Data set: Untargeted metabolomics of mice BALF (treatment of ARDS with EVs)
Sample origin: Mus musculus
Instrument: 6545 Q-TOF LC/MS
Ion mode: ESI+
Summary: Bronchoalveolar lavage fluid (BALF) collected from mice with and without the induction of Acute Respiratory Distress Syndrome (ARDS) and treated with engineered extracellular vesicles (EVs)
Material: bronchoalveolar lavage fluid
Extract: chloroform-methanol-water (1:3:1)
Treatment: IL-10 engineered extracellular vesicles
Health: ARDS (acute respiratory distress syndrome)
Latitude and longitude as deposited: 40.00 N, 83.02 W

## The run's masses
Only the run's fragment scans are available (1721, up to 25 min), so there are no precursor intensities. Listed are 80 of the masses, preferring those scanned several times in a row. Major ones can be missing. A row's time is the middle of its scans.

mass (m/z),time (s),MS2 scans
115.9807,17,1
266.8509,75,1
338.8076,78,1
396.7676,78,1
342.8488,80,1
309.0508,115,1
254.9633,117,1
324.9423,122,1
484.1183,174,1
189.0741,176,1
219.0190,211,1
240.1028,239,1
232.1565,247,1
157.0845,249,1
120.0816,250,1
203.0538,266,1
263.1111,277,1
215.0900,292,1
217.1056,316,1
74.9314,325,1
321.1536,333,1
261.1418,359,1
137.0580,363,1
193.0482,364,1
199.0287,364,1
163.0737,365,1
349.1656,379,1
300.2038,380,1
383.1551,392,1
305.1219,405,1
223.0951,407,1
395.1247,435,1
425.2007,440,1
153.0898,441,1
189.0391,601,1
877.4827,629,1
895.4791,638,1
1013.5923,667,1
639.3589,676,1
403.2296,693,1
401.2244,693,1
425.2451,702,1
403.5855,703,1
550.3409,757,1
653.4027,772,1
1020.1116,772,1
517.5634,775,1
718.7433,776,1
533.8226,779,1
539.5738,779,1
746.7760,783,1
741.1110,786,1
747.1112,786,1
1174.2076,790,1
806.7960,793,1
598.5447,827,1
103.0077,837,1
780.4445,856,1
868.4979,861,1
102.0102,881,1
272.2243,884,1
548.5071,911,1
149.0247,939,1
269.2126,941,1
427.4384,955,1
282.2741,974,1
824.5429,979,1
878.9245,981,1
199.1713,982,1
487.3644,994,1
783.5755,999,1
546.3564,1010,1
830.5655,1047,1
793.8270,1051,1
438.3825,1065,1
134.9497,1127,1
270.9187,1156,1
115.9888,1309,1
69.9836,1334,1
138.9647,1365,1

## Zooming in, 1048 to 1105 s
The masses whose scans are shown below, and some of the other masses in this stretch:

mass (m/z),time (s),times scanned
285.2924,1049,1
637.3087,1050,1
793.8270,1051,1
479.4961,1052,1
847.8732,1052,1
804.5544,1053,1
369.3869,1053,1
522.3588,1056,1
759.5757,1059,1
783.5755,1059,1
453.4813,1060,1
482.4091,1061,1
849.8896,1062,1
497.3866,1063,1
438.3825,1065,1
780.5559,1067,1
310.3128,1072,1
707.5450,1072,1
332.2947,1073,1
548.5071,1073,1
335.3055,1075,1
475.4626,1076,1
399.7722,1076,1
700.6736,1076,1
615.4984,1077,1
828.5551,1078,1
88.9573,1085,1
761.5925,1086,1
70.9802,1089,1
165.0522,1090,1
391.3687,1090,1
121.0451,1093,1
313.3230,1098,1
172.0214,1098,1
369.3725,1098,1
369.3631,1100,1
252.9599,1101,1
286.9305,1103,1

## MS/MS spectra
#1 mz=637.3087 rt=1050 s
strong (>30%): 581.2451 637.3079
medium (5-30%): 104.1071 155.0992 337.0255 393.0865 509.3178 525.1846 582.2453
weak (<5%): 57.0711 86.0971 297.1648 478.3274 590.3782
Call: Neutral losses: C4H8 to 581.2451.

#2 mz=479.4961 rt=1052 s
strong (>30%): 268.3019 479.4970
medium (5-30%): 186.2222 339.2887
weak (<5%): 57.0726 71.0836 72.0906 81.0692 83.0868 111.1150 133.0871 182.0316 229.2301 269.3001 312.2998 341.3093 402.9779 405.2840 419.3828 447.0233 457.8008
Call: C31H63N2O+; most likely C31H62N2O as [M+H]+. No structure assigned. This scan alone may not settle the call.
Annotated peaks:
- 479.4970 C31H63N2O+ precursor
- 268.3019 C18H38N+
- 186.2222 C12H28N+
- 83.0868 C6H11+
Possible structures for C31H62N2O [M+H]+ (probability):
- CCCCCCCCC=CCCCCCCCCNC(=O)NCCCCCCCCCCCC (in silico) 0.15
- not listed 0.85

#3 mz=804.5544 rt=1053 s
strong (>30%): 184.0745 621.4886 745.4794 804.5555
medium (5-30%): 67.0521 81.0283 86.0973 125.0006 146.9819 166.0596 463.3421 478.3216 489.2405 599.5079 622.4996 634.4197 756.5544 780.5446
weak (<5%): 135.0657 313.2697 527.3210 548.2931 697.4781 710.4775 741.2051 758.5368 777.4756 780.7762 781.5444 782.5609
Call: C44H80NNaO8P+; most likely C44H80NO8P as [M+Na]+. No structure assigned. Likely class: Glycerophospholipids.
Annotated peaks:
- 804.5555 C44H80NNaO8P+ precursor
- 745.4794 C41H71NaO8P+ loss of C3H9N
- 599.5079 C39H67O4+
- 489.2405 C25H39NaO6P+
- 463.3421 C26H48NaO5+
- 146.9819 C2H5NaO4P+
- 135.0657 C5H11O4+
- 86.0973 C5H12N+

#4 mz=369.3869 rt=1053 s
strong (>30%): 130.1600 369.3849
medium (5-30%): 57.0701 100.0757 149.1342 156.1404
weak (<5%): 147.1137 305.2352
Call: Best ion formula, uncertain: C23H49N2O+. This scan alone may not settle the call.
Annotated peaks:
- 369.3849 C23H49N2O+ precursor
- 149.1342 C11H17+
- 130.1600 C8H20N+
- 100.0757 C5H10NO+
- 57.0701 C4H9+

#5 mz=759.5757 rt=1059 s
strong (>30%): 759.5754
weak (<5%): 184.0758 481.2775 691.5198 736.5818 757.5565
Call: Tentatively the lipid PC 34:2 (C42H80NO8P, [M+H]+). The selected precursor is its M+1 isotope peak.

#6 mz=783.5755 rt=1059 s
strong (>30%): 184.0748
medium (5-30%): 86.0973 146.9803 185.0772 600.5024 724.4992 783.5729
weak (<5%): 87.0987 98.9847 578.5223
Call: Best ion formula, uncertain: C42H82NNaO8P+. The selected precursor is its M+1 isotope peak.

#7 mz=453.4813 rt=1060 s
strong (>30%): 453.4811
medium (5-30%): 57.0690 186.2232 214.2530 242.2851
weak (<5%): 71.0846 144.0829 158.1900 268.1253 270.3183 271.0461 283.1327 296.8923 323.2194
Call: Best ion formula, uncertain: C29H61N2O+. This scan alone may not settle the call.

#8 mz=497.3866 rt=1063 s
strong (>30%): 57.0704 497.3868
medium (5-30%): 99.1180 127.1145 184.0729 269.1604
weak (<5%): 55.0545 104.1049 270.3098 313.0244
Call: Best ion formula, uncertain: C29H53O6+. Possibly formed in the source.
Annotated peaks:
- 497.3868 C29H53O6+ precursor
- 99.1180 C7H15+
- 57.0704 C4H9+

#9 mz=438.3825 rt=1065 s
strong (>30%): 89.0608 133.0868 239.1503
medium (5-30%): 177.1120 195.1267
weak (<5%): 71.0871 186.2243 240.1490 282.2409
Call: C23H52NO6+; most likely C23H48O6 as [M+NH4]+. No structure assigned. This scan alone may not settle the call.
Annotated peaks:
- 239.1503 C10H23O6+
Possible structures for C23H48O6 [M+NH4]+ (probability):
- 2-[2-[2-[2-(2-tridecoxyethoxy)ethoxy]ethoxy]ethoxy]ethanol, CCCCCCCCCCCCCOCCOCCOCCOCCOCCO 0.17
- CCCCCCCCCCCC(C)OCCOCCOCCOCCOCCO (in silico) 0.04
- not listed 0.79

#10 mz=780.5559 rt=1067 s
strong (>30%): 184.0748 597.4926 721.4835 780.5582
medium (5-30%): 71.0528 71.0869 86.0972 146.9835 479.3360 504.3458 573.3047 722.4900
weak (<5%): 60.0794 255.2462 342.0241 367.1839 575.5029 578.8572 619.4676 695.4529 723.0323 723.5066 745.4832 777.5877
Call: Best ion formula, uncertain: C42H80NNaO8P+.
Annotated peaks:
- 780.5582 C42H80NNaO8P+ precursor
- 721.4835 C39H71NaO8P+ loss of C3H9N
- 597.4926 C39H65O4+
- 86.0972 C5H12N+
- 71.0869 C5H11+

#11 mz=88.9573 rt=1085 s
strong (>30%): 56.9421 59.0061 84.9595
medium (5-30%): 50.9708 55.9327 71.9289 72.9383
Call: Likely inorganic or metal-containing ion.

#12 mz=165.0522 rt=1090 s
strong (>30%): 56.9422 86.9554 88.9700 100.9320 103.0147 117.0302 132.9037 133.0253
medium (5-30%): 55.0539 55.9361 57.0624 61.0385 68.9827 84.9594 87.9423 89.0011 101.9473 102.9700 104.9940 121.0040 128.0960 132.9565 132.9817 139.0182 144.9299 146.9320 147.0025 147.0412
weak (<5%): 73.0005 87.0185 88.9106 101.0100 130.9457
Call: Neutral losses: H2O to 147.0412, CH4O to 133.0253.

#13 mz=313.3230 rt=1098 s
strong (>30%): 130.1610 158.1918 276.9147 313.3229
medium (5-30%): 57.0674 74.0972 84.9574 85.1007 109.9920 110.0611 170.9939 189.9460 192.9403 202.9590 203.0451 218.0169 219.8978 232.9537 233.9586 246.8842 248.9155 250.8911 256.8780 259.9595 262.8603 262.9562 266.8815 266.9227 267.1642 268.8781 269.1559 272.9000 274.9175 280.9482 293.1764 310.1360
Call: No annotation.

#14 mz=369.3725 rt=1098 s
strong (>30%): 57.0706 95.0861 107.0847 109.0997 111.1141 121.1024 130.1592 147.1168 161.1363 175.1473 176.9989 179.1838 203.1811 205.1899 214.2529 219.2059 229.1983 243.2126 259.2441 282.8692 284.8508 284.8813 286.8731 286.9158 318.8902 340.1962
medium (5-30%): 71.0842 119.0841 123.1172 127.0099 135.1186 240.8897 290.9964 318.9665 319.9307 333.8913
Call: No confident match or formula.

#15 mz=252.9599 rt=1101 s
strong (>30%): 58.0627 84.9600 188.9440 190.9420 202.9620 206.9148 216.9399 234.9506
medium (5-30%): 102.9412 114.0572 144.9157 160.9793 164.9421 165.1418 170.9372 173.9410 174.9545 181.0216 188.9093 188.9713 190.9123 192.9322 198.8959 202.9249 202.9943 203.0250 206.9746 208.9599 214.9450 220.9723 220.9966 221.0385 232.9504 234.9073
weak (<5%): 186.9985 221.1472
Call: Likely inorganic or metal-containing ion.

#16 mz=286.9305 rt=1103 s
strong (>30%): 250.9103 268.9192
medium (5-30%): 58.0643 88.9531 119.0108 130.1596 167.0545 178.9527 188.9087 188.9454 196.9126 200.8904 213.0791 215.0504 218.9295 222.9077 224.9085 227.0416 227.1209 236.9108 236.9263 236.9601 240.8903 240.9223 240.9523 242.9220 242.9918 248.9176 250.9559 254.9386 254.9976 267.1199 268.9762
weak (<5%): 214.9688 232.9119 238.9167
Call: Likely inorganic or metal-containing ion.

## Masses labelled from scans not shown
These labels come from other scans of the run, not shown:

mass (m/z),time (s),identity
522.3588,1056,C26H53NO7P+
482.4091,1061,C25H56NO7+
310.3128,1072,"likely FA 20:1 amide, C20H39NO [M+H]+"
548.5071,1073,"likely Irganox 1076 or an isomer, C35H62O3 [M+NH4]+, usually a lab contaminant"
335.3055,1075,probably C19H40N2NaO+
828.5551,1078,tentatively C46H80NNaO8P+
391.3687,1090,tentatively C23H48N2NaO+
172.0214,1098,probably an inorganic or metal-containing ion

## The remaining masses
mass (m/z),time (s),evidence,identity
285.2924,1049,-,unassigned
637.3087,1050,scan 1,unassigned
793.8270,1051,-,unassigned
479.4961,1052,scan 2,probably C31H62N2O [M+H]+
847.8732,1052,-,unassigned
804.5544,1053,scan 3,probably C44H80NO8P [M+Na]+
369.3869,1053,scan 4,tentatively C23H49N2O+
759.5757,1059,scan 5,perhaps an isotope peak of C42H81NO8P+
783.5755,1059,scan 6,perhaps an isotope peak of C42H82NNaO8P+
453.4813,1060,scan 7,tentatively C29H61N2O+
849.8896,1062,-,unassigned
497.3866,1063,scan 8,tentatively C29H53O6+
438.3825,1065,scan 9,probably C23H48O6 [M+NH4]+
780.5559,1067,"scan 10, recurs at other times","tentatively C42H80NNaO8P+ (perhaps background, or a peak's tail)"
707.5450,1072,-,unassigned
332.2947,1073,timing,probably [M+Na]+ of the molecule that gives 310.3128 (likely FA 20:1 amide)
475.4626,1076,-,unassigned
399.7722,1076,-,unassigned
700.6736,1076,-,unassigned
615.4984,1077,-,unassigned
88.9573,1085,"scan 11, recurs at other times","probably an inorganic or metal-containing ion (perhaps background, or a peak's tail)"
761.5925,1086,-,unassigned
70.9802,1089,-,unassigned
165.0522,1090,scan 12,unassigned
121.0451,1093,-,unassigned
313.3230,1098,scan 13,unassigned
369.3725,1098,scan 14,unassigned
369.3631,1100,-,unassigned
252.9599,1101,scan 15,probably an inorganic or metal-containing ion
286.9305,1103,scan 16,probably an inorganic or metal-containing ion

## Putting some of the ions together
- At 1072 s, 2 masses probably come from one molecule, likely FA 20:1 amide (C20H39NO): 310.3128 [M+H]+ and 332.2947 [M+Na]+.